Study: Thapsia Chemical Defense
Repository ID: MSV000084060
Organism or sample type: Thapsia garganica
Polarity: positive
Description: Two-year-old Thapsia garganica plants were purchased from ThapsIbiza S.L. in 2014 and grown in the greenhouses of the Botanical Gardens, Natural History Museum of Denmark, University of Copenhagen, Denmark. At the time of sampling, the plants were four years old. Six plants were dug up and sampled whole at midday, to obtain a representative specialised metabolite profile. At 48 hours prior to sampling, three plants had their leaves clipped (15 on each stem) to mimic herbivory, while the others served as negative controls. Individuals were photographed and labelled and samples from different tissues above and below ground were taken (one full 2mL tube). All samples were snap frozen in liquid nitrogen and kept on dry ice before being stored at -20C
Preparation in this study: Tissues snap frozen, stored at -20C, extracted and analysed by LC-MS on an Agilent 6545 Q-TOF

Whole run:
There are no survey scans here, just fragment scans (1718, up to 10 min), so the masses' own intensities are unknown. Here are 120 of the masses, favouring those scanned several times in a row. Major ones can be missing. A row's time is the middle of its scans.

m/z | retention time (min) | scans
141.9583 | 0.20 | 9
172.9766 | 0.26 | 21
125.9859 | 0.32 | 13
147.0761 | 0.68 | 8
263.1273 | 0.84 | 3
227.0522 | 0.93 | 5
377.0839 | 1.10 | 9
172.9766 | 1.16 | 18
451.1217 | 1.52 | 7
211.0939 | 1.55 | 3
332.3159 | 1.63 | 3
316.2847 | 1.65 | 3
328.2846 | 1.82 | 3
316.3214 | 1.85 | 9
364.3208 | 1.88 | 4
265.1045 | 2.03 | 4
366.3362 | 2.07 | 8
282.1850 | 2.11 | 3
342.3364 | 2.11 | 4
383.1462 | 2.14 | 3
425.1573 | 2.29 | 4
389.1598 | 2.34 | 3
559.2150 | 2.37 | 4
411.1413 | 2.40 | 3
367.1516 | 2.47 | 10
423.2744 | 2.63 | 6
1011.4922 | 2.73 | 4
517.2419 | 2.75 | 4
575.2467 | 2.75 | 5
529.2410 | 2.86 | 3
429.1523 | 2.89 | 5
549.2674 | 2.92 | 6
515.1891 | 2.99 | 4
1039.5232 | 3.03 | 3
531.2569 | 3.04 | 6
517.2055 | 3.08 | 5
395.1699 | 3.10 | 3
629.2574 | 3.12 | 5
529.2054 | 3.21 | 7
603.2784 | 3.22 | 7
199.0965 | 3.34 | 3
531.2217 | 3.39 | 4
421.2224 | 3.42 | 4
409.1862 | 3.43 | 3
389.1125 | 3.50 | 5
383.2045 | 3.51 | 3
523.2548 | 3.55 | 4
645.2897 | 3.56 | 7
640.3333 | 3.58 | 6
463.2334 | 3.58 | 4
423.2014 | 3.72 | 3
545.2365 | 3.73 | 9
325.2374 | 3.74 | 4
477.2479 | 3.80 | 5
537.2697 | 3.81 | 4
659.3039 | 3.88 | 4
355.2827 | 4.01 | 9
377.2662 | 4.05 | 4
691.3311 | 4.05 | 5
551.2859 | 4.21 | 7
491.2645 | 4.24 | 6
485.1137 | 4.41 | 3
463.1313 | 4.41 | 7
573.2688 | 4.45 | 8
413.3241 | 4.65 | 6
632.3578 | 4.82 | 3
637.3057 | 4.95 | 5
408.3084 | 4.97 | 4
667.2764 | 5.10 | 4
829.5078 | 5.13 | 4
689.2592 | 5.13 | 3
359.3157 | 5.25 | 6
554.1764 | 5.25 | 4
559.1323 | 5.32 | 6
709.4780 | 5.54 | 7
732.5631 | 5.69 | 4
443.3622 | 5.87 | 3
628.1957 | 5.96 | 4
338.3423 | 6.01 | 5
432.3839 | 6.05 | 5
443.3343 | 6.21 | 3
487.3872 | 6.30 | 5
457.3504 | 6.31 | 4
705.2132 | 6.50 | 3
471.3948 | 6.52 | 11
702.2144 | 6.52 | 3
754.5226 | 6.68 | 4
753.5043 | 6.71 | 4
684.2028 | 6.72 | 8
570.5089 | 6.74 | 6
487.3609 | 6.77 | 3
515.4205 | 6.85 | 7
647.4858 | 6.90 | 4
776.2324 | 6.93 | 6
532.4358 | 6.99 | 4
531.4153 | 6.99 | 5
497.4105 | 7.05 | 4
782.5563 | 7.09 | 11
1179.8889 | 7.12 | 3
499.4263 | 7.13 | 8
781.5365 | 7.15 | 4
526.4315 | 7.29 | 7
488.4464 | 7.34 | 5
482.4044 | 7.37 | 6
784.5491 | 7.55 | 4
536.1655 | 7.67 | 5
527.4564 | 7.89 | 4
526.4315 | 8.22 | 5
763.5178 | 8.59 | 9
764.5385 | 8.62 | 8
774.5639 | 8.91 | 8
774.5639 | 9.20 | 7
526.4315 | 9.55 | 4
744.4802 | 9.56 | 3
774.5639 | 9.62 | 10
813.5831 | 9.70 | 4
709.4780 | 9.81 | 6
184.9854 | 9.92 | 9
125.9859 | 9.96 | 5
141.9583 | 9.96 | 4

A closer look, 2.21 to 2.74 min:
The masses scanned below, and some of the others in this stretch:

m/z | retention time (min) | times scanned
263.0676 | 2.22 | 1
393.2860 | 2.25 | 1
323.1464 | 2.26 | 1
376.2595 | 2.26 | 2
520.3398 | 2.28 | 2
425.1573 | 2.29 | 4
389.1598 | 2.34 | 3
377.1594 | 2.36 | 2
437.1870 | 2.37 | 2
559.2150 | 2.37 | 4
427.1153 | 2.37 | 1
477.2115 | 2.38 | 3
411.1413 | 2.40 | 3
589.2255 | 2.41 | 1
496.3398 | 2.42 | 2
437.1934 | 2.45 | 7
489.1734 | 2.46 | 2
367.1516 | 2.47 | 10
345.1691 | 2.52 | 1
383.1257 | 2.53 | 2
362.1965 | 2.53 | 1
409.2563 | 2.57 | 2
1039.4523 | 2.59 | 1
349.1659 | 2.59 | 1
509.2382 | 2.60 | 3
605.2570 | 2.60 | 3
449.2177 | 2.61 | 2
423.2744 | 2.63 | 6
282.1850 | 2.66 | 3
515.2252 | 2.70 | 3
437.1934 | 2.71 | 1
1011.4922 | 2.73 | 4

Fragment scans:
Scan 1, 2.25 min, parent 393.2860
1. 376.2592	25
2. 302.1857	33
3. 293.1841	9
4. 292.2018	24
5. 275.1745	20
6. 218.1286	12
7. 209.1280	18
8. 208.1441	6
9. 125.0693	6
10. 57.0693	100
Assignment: [M+NH4]+ of C21H33N3O3, probably CC(C)(C)C(=O)Nc1cc(NC(=O)C(C)(C)C)cc(NC(=O)C(C)(C)C)c1. Estimated probability 0.71.
Candidates for C21H33N3O3 [M+NH4]+, with the chance of each: CC(C)(C)C(=O)Nc1cc(NC(=O)C(C)(C)C)cc(NC(=O)C(C)(C)C)c1 0.71 | CC(C)(C)C(=O)Nc1cccc(NC(=O)C(C)(C)C)c1NC(=O)C(C)(C)C 0.04 | none of these 0.25
Fragment ions: 376.2592: C21H34N3O3+ loss of NH3 | 302.1857: C19H26O3+• | 293.1841: C16H25N2O3+ | 292.2018: C16H26N3O2+ (piece *Nc1cc(NC(=O)C(C)(C)C)cc(NC(=O)C(C)(C)C)c1) | 275.1745: C16H23N2O2+ (piece *c1cc(NC(=O)C(C)(C)C)cc(NC(=O)C(C)(C)C)c1) | 218.1286: C12H16N3O+ | 209.1280: C11H17N2O2+ | 208.1441: C11H18N3O+ | 57.0693: C4H9+ (piece *C(C)(C)C)

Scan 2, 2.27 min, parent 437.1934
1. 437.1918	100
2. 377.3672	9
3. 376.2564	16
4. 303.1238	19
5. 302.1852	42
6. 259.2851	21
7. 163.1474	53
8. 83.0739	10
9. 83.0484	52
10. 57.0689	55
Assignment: Ion formula probably C24H30NaO6+. This scan alone may not settle the call. Estimated probability 0.85.
Fragment ions: 437.1918: C24H30NaO6+ (precursor) | 303.1238: C17H19O5+ | 163.1474: C12H19+ | 83.0484: C5H7O+ | 57.0689: C4H9+

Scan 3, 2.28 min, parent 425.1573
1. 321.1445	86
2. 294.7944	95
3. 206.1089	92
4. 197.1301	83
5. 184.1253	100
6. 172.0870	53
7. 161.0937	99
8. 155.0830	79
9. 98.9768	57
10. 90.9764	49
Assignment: Ion formula probably C22H26NaO7+. Estimated probability 0.83.
Fragment ions: 321.1445: C19H22NaO3+ | 206.1089: C16H14+• | 184.1253: C14H16+• | 172.0870: C12H12O+• | 161.0937: C9H14NaO+

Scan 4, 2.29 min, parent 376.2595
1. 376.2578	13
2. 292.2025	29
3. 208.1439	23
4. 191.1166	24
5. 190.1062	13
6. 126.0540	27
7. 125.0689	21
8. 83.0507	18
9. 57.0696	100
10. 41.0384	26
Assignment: Comes out with scan 1, and the two masses fit one molecule, C21H33N3O3, as [M+NH4]+ there and [M+H]+ here. That would make the ion C21H34N3O3+.
Candidates for C21H33N3O3 [M+H]+, with the chance of each: CC(C)(C)C(=O)Nc1cc(NC(=O)C(C)(C)C)cc(NC(=O)C(C)(C)C)c1 0.43 | none of these 0.57
Fragment ions: 376.2578: C21H34N3O3+ (precursor) | 208.1439: C11H18N3O+ | 191.1166: C11H15N2O+ | 126.0540: C6H8NO2+ | 57.0696: C4H9+ | 41.0384: C3H5+

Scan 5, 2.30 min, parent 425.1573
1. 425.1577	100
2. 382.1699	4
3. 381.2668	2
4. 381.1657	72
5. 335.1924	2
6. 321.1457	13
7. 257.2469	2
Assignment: Ion formula probably C22H26NaO7+. This scan alone may not settle the call. Estimated probability 0.81.
Fragment ions: 425.1577: C22H26NaO7+ (precursor) | 381.1657: C21H26NaO5+ loss of CO2

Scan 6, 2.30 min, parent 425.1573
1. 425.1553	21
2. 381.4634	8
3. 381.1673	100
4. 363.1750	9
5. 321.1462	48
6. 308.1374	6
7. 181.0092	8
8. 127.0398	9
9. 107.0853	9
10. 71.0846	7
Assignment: Ion formula probably C22H26NaO7+. This scan alone may not settle the call. Estimated probability 0.81.
Fragment ions: 425.1553: C22H26NaO7+ (precursor) | 381.1673: C21H26NaO5+ loss of CO2 | 181.0092: C6H6NaO5+ | 107.0853: C8H11+ | 71.0846: C5H11+

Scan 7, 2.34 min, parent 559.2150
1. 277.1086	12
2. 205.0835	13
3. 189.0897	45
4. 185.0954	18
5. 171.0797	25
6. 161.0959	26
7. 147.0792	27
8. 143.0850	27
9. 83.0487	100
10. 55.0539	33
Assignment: Ion C27H36NaO11+, likely [M+Na]+ of C27H36O11; structure open. Estimated probability 0.74.
Fragment ions: 205.0835: C10H14NaO3+ | 189.0897: C12H13O2+ | 185.0954: C13H13O+ | 171.0797: C12H11O+ | 161.0959: C11H13O+ | 147.0792: C10H11O+ | 143.0850: C11H11+ | 83.0487: C5H7O+ | 55.0539: C4H7+

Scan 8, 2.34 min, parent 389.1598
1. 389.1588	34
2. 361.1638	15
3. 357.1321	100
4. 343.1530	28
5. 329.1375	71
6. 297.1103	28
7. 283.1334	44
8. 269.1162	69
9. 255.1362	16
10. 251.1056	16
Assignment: Ion formula probably C21H25O7+. This scan alone may not settle the call. Estimated probability 0.81.
Fragment ions: 389.1588: C21H25O7+ (precursor) | 361.1638: C20H25O6+ loss of CO | 357.1321: C20H21O6+ loss of CH4O | 343.1530: C20H23O5+ loss of CH2O2 | 329.1375: C19H21O5+ loss of C2H4O2 | 297.1103: C18H17O4+ loss of C3H8O3 | 283.1334: C18H19O3+ | 269.1162: C17H17O3+ | 255.1362: C17H19O2+ | 251.1056: C17H15O2+

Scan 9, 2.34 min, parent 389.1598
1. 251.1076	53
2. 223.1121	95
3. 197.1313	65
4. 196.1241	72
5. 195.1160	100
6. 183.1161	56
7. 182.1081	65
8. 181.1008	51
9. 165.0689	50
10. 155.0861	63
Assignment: Probably not a sample metabolite as such: calcium adduct ion, CaC18H27N3O4+. Estimated probability 0.66.

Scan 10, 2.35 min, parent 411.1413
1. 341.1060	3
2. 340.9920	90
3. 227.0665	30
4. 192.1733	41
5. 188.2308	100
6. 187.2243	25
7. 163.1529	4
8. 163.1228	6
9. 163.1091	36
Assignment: Ion formula probably C21H24NaO7+. This scan alone may not settle the call. Much of the strong signal is not assigned to this ion.

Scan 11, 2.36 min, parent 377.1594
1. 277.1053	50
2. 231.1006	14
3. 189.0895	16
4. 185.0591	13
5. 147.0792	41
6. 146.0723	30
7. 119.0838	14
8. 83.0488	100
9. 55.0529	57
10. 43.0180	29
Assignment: Ion C20H25O7+, likely [M+H]+ of C20H24O7; structure open. Estimated probability 0.81.
Fragment ions: 277.1053: C15H17O5+ | 231.1006: C14H15O3+ | 189.0895: C12H13O2+ | 185.0591: C12H9O2+ | 147.0792: C10H11O+ | 146.0723: C10H10O+• | 83.0488: C5H7O+ | 43.0180: C2H3O+

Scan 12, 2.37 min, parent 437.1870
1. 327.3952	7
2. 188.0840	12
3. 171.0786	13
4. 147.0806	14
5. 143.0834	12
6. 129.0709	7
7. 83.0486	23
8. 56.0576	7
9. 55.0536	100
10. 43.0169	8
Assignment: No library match. No formula scored well. By mass alone: 55.0536 C4H7+, 43.0169 C2H3O+.

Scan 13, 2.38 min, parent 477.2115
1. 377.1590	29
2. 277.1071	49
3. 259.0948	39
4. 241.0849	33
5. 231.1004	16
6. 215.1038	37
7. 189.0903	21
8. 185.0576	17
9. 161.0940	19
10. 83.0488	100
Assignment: Ion C25H33O9+, likely [M+H]+ of C25H32O9; structure open. Estimated probability 0.91.
Fragment ions: 377.1590: C20H25O7+ | 277.1071: C15H17O5+ | 259.0948: C15H15O4+ | 241.0849: C15H13O3+ | 231.1004: C14H15O3+ | 189.0903: C12H13O2+ | 83.0488: C5H7O+

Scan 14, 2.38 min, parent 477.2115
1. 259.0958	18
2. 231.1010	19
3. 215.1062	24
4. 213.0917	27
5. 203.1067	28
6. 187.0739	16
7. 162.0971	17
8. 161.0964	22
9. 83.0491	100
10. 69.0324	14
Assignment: Ion formula probably C25H33O9+. Estimated probability 0.83.
Fragment ions: 259.0958: C15H15O4+ | 231.1010: C14H15O3+ | 215.1062: C14H15O2+ | 213.0917: C14H13O2+ | 203.1067: C13H15O2+ | 187.0739: C12H11O2+ | 161.0964: C11H13O+ | 83.0491: C5H7O+ | 69.0324: C4H5O+

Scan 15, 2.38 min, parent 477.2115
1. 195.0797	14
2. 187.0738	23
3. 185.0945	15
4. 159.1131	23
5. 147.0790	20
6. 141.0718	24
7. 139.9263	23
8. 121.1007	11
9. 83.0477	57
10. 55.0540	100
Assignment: Ion formula probably C25H33O9+. Estimated probability 0.83.
Fragment ions: 195.0797: C14H11O+ | 187.0738: C12H11O2+ | 185.0945: C13H13O+ | 147.0790: C10H11O+ | 121.1007: C9H13+ | 55.0540: C4H7+

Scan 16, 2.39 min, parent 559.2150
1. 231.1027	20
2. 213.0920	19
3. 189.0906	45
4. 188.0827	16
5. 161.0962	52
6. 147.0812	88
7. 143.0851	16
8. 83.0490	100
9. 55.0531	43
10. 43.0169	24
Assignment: Ion C27H36NaO11+, likely [M+Na]+ of C27H36O11; structure open. Estimated probability 0.74.
Fragment ions: 189.0906: C12H13O2+ | 188.0827: C12H12O2+• | 161.0962: C11H13O+ | 147.0812: C10H11O+ | 143.0851: C11H11+ | 83.0490: C5H7O+ | 55.0531: C4H7+ | 43.0169: C2H3O+

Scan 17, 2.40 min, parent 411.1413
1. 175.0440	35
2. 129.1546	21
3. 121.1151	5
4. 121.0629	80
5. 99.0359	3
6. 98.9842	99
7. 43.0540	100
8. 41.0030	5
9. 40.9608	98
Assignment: Ion formula probably C21H24NaO7+. Estimated probability 0.74.
Candidates for C21H24O7 [M+Na]+, with the chance of each: COc1ccc(C(C)=O)cc1COC(=O)Cc1cc(OC)c(OC)c(OC)c1 0.14 | none of these 0.86
Fragment ions: 121.0629: C6H10NaO+ | 43.0540: C3H7+ | 41.0030: C2HO+

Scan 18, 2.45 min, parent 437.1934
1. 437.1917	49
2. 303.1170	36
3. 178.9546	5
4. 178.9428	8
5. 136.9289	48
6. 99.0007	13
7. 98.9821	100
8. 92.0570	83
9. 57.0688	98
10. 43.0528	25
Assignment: Ion formula probably C24H30NaO6+. This scan alone may not settle the call. Much of the strong signal is not assigned to this ion.

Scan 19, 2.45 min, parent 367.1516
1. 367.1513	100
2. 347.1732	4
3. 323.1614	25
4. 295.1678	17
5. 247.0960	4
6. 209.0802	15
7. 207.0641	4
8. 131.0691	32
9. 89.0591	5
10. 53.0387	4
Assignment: Ion formula probably C20H24NaO5+. This scan alone may not settle the call. Estimated probability 0.78.
Fragment ions: 367.1513: C20H24NaO5+ (precursor) | 323.1614: C19H24NaO3+ loss of CO2 | 247.0960: C14H15O4+ | 209.0802: C11H13O4+ | 207.0641: C11H11O4+ | 131.0691: C6H11O3+ | 53.0387: C4H5+

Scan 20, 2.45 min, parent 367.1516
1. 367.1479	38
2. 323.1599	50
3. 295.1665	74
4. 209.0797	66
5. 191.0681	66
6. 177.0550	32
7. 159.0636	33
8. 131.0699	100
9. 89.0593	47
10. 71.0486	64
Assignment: Ion formula probably C20H24NaO5+. This scan alone may not settle the call. Estimated probability 0.78.
Fragment ions: 367.1479: C20H24NaO5+ (precursor) | 323.1599: C19H24NaO3+ loss of CO2 | 209.0797: C11H13O4+ | 191.0681: C9H12NaO3+ | 177.0550: C10H9O3+ | 159.0636: C7H11O4+ | 131.0699: C6H11O3+ | 71.0486: C4H7O+

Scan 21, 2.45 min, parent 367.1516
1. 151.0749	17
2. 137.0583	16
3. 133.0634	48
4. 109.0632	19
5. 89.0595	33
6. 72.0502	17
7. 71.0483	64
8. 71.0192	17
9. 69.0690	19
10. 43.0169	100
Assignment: Ion formula probably C20H24NaO5+. This scan alone may not settle the call. Estimated probability 0.79.
Fragment ions: 151.0749: C9H11O2+ | 137.0583: C8H9O2+ | 133.0634: C9H9O+ | 109.0632: C5H10NaO+ | 71.0483: C4H7O+ | 69.0690: C5H9+ | 43.0169: C2H3O+

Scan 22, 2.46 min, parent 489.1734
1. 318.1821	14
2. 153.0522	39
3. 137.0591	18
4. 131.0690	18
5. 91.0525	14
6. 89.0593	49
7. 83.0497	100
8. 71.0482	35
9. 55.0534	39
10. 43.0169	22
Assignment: Ion C23H30NaO10+, likely [M+Na]+ of C23H30O10; structure open. Estimated probability 0.92. Likely class: Benzodioxoles. This scan alone may not settle the call.
Candidates for C23H30O10 [M+Na]+, with the chance of each: CC=C(C)C(=O)OC(c1cc(OC)c2c(c1)OCO2)C(C)OC(=O)C(C)(O)C(C)OC(C)=O 0.38 | none of these 0.62
Fragment ions: 318.1821: C19H26O4+• | 153.0522: C6H10NaO3+ | 137.0591: C8H9O2+ | 131.0690: C6H11O3+ | 89.0593: C4H9O2+ | 83.0497: C5H7O+ | 71.0482: C4H7O+ | 55.0534: C4H7+ | 43.0169: C2H3O+

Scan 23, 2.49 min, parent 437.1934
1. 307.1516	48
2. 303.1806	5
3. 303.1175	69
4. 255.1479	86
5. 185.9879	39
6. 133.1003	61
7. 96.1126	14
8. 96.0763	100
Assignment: Ion formula probably C24H30NaO6+. This scan alone may not settle the call. Much of the strong signal is not assigned to this ion.

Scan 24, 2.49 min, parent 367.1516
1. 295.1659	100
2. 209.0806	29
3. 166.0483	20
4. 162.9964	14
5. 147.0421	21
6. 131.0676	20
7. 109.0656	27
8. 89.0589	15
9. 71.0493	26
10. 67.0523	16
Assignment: Ion formula probably C20H24NaO5+. Estimated probability 0.58.
Fragment ions: 295.1659: C18H24NaO2+ loss of C2O3 | 209.0806: C11H13O4+ | 147.0421: C7H8NaO2+ | 109.0656: C7H9O+ | 71.0493: C4H7O+

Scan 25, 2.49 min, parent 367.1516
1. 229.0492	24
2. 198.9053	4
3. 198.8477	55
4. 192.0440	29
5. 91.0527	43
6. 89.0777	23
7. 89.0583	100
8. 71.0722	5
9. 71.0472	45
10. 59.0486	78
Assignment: Ion formula probably C20H24NaO5+. This scan alone may not settle the call. Estimated probability 0.79.
Fragment ions: 229.0492: C13H9O4+ | 59.0486: C3H7O+

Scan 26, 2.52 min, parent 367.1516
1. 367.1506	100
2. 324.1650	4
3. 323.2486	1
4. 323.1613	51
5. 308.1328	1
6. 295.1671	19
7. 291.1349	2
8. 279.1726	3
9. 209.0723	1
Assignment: Ion formula probably C20H24NaO5+. Estimated probability 0.53.
Fragment ions: 367.1506: C20H24NaO5+ (precursor) | 323.1613: C19H24NaO3+ loss of CO2

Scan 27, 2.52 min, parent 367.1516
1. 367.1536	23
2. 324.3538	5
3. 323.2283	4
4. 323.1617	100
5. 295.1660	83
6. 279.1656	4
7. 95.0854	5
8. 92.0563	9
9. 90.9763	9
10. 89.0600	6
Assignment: Ion formula probably C20H24NaO5+. This scan alone may not settle the call. Estimated probability 0.88.
Fragment ions: 367.1536: C20H24NaO5+ (precursor) | 323.1617: C19H24NaO3+ loss of CO2 | 295.1660: C18H24NaO2+ loss of C2O3 | 95.0854: C7H11+

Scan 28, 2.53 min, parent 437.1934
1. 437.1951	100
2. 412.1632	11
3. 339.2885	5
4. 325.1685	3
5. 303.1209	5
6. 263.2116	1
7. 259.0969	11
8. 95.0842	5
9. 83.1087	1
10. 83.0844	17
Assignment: Ion formula probably C24H30NaO6+. This scan alone may not settle the call. Estimated probability 0.86.
Candidates for C24H30O6 [M+Na]+, with the chance of each: Eplerenone, COC(=O)C1CC2=CC(=O)CCC2(C)C23OC2CC2(C)C(CCC24CCC(=O)O4)C13 0.14 | none of these 0.86
Fragment ions: 437.1951: C24H30NaO6+ (precursor) | 259.0969: C15H15O4+ | 95.0842: C7H11+ | 83.0844: C6H11+

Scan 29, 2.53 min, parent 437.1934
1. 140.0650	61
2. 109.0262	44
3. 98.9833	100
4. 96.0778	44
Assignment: Ion formula probably C24H30NaO6+. This scan alone may not settle the call. Estimated probability 0.70.
Fragment ions: 109.0262: C4H6NaO2+

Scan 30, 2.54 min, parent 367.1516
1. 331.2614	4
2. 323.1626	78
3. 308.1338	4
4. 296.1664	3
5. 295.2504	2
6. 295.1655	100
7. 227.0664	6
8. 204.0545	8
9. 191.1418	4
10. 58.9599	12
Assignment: Ion formula probably C20H24NaO5+. Estimated probability 0.53.
Fragment ions: 323.1626: C19H24NaO3+ loss of CO2 | 295.1655: C18H24NaO2+ loss of C2O3 | 227.0664: C12H12NaO3+ | 191.1418: C13H19O+

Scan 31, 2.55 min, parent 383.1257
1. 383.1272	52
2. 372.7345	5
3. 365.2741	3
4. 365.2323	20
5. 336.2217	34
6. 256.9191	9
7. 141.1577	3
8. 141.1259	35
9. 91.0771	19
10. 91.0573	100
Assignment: Ion formula probably C20H24KO5+. This ion alone may not settle the call. Much of the strong signal is not assigned to this ion.

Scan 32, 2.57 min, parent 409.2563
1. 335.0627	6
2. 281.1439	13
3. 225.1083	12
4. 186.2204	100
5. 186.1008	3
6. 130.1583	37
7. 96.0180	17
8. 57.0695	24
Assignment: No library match. No formula scored well. By mass alone: 130.1583 C8H20N+, 96.0180 C3H2N3O+, 57.0695 C4H9+.

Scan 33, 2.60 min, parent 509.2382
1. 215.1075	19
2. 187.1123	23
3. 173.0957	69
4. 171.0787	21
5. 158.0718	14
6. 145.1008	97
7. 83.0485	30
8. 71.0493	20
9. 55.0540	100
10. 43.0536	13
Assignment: [M+H]+ of C26H36O10; best candidate, uncertain: Nortrilobolide, CC=C(C)C(=O)OC1CC2C(=C1C)C1OC(=O)C(C)(O)C1(O)C(OC(=O)CCC)CC2(C)OC(C)=O. Estimated probability 0.59.
Candidates for C26H36O10 [M+H]+, with the chance of each: Nortrilobolide, CC=C(C)C(=O)OC1CC2C(=C1C)C1OC(=O)C(C)(O)C1(O)C(OC(=O)CCC)CC2(C)OC(C)=O 0.59 | none of these 0.41
Fragment ions: 215.1075: C14H15O2+ | 187.1123: C13H15O+ | 173.0957: C12H13O+ | 171.0787: C12H11O+ | 158.0718: C11H10O+• | 145.1008: C11H13+ | 83.0485: C5H7O+ | 71.0493: C4H7O+ | 55.0540: C4H7+ | 43.0536: C3H7+

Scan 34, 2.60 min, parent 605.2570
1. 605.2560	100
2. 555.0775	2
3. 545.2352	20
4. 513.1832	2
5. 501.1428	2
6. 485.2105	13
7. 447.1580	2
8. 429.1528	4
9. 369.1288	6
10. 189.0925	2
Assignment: Ion C29H42NaO12+, likely [M+Na]+ of C29H42O12; structure open. Estimated probability 0.80.
Fragment ions: 605.2560: C29H42NaO12+ (precursor) | 545.2352: C27H38NaO10+ loss of C2H4O2 | 485.2105: C25H34NaO8+ | 447.1580: C21H28NaO9+ | 429.1528: C21H26NaO8+ | 369.1288: C19H22NaO6+

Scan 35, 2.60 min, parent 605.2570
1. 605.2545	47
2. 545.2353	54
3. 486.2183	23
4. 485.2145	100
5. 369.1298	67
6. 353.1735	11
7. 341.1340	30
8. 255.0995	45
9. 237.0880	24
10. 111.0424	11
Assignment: Ion C29H42NaO12+, likely [M+Na]+ of C29H42O12; structure open. Estimated probability 0.84.
Fragment ions: 605.2545: C29H42NaO12+ (precursor) | 545.2353: C27H38NaO10+ loss of C2H4O2 | 369.1298: C19H22NaO6+ | 341.1340: C18H22NaO5+ | 237.0880: C14H14NaO2+ | 111.0424: C4H8NaO2+

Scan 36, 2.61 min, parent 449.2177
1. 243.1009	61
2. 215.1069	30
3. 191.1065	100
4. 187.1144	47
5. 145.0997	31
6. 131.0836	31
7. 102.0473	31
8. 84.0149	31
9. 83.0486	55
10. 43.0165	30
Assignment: Ion C24H33O8+, likely [M+H]+ of C24H32O8; structure open. Estimated probability 0.90.
Candidates, with the chance of each: C=C1C(=O)OC2CC(C)C=CC(=O)C(C)(O)C(OC(=O)C(C)C)C(OC(=O)C(C)=CC)C12 as [M+H]+ (in silico) 0.06 | Cardivin c, C=C1C(=O)OC2C1C(OC(=O)C(C)C)C(=O)C(C)CC(O)CC(C)(O)C2OC(=O)C(C)=CC as [M+H-H2O]+ 0.04 | none of these 0.90
Fragment ions: 243.1009: C15H15O3+ | 215.1069: C14H15O2+ | 191.1065: C12H15O2+ | 145.0997: C11H13+ | 102.0473: C8H6+• | 83.0486: C5H7O+

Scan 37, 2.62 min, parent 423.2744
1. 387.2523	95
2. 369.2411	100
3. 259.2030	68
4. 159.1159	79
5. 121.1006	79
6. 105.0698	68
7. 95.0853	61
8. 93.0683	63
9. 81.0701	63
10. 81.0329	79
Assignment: Ion C24H39O6+, likely [M+H]+ of C24H38O6; structure open. Estimated probability 0.71.
Fragment ions: 387.2523: C24H35O4+ loss of 2 H2O | 369.2411: C24H33O3+ loss of 3 H2O | 259.2030: C18H27O+ | 159.1159: C12H15+ | 121.1006: C9H13+ | 105.0698: C8H9+ | 95.0853: C7H11+ | 81.0701: C6H9+ | 81.0329: C5H5O+

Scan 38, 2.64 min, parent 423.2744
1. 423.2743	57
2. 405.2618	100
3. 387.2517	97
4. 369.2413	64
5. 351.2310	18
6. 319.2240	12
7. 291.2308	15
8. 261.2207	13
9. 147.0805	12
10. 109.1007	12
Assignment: Ion C24H39O6+, likely [M+H]+ of C24H38O6; structure open. Estimated probability 0.84.
Candidates for C24H38O6 [M+H]+, with the chance of each: CCC1CCCC(O)C(C)C(O)CC=CC(O)CC(O)CC=CC=CC=CC(=O)O1 0.05 | CC1=CC(C)C(O)CC(C)(O)C(=O)CC(C)C=CC(=O)OC2CC(C)(C)OC2CC1 0.05 | none of these 0.90
Fragment ions: 423.2743: C24H39O6+ (precursor) | 405.2618: C24H37O5+ loss of H2O | 387.2517: C24H35O4+ loss of 2 H2O | 369.2413: C24H33O3+ loss of 3 H2O | 351.2310: C24H31O2+ | 319.2240: C20H31O3+ | 291.2308: C19H31O2+ | 261.2207: C18H29O+ | 147.0805: C10H11O+ | 109.1007: C8H13+

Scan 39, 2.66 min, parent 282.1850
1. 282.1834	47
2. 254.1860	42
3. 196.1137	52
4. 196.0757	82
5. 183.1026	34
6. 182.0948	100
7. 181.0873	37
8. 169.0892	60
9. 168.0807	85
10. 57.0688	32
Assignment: Ion formula probably C19H24NO+. Estimated probability 0.87.
Fragment ions: 282.1834: C19H24NO+ (precursor) | 196.0757: C13H10NO+ loss of C6H14 | 183.1026: C13H13N+• | 182.0948: C13H12N+ | 181.0873: C13H11N+• | 169.0892: C12H11N+• | 168.0807: C12H10N+ | 57.0688: C4H9+

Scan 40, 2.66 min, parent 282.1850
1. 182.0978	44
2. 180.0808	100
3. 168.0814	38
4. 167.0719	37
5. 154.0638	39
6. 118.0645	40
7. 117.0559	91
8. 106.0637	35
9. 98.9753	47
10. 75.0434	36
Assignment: Ion C19H24NO+, likely [M+H]+ of C19H23NO; structure open. Estimated probability 0.82.
Fragment ions: 180.0808: C13H10N+ | 168.0814: C12H10N+ | 167.0719: C12H9N+• | 154.0638: C11H8N+ | 118.0645: C8H8N+ | 117.0559: C8H7N+• | 106.0637: C7H8N+

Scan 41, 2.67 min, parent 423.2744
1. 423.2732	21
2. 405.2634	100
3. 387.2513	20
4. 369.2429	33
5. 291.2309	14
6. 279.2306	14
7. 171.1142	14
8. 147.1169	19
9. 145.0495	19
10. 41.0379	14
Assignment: Ion formula probably C24H39O6+. Estimated probability 0.80.
Fragment ions: 423.2732: C24H39O6+ (precursor) | 405.2634: C24H37O5+ loss of H2O | 387.2513: C24H35O4+ loss of 2 H2O | 369.2429: C24H33O3+ loss of 3 H2O | 291.2309: C19H31O2+ | 279.2306: C18H31O2+ | 147.1169: C11H15+ | 145.0495: C6H9O4+ | 41.0379: C3H5+

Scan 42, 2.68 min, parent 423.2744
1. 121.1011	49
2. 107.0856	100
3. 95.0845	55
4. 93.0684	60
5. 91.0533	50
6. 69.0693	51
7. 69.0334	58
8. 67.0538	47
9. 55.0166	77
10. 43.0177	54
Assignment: Ion formula probably C24H39O6+. Estimated probability 0.59.
Fragment ions: 121.1011: C9H13+ | 107.0856: C8H11+ | 95.0845: C7H11+ | 91.0533: C7H7+ | 69.0693: C5H9+ | 69.0334: C4H5O+ | 67.0538: C5H7+ | 55.0166: C3H3O+ | 43.0177: C2H3O+

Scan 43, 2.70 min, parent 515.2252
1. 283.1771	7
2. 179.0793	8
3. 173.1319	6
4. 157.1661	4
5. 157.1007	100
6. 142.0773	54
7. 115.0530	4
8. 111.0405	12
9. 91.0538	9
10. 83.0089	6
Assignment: Ion C26H36NaO9+, likely [M+Na]+ of C26H36O9; structure open. This ion alone may not settle the call. Estimated probability 0.77.
Fragment ions: 173.1319: C13H17+ | 157.1007: C12H13+ | 142.0773: C11H10+• | 115.0530: C9H7+ | 111.0405: C4H8NaO2+ | 91.0538: C7H7+ | 83.0089: C2H4NaO2+

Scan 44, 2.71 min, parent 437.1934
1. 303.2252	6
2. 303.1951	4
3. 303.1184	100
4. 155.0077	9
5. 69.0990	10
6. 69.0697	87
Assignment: Ion formula probably C24H30NaO6+. Estimated probability 0.74.
Fragment ions: 303.1951: C19H27O3+ | 303.1184: C15H20NaO5+ | 69.0697: C5H9+

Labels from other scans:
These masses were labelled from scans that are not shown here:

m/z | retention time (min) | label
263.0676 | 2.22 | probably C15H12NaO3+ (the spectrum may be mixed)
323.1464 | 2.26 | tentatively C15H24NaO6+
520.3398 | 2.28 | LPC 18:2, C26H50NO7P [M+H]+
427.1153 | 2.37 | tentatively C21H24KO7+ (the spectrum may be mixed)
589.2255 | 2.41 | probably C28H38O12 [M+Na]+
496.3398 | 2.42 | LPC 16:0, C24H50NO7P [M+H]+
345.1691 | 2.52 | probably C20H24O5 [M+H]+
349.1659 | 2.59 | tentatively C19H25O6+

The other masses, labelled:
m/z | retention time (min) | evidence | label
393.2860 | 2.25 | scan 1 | likely CC(C)(C)C(=O)Nc1cc(NC(=O)C(C)(C)C)cc(NC(=O)C(C)(C)C)c1, C21H33N3O3 [M+NH4]+, usually a lab contaminant
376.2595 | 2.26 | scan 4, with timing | probably [M+H]+ of the molecule that gives 393.2860 (C21H33N3O3), usually a lab contaminant
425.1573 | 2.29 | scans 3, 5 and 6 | tentatively C22H26NaO7+
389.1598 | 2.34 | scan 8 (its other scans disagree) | tentatively C21H25O7+
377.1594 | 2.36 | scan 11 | probably C20H24O7 [M+H]+
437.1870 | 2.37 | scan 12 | no label
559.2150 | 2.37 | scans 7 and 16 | probably C27H36O11 [M+Na]+
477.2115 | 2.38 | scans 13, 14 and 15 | probably C25H32O9 [M+H]+
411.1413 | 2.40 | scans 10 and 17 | tentatively C21H24NaO7+ (the spectrum may be mixed)
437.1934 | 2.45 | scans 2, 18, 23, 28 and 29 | tentatively C24H30NaO6+
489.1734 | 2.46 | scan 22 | probably C23H30O10 [M+Na]+
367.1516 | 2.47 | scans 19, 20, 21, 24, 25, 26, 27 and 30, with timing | probably [M+Na]+ of the molecule that gives 345.1691 (C20H24O5)
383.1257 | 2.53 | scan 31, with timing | probably [M+K]+ of the molecule that gives 345.1691 (C20H24O5)
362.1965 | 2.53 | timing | probably [M+NH4]+ of the molecule that gives 345.1691 (C20H24O5)
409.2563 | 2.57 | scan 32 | no label
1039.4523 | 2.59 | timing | probably [2M+Na]+ of the molecule that gives 509.2382 (tentatively Nortrilobolide)
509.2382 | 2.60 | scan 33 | tentatively Nortrilobolide, C26H36O10 [M+H]+
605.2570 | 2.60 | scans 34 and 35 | probably C29H42O12 [M+Na]+
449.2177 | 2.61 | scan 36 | probably C24H32O8 [M+H]+
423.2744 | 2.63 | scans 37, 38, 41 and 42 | probably C24H38O6 [M+H]+
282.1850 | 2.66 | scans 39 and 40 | probably C19H23NO [M+H]+
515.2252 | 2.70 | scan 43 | probably C26H36O9 [M+Na]+
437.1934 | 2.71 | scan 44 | tentatively C24H30NaO6+
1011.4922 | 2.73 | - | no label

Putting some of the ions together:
- At 2.25 min, 2 masses probably come from one molecule, likely CC(C)(C)C(=O)Nc1cc(NC(=O)C(C)(C)C)cc(NC(=O)C(C)(C)C)c1 (C21H33N3O3), usually a lab contaminant: 393.2860 [M+NH4]+ and 376.2595 [M+H]+.
- At 2.52 min, 4 masses probably come from one molecule, C20H24O5: 345.1691 [M+H]+, 367.1516 [M+Na]+, 362.1965 [M+NH4]+ and 383.1257 [M+K]+.
- At 2.60 min, 2 masses probably come from one molecule, tentatively Nortrilobolide (C26H36O10): 509.2382 [M+H]+ and 1039.4523 [2M+Na]+.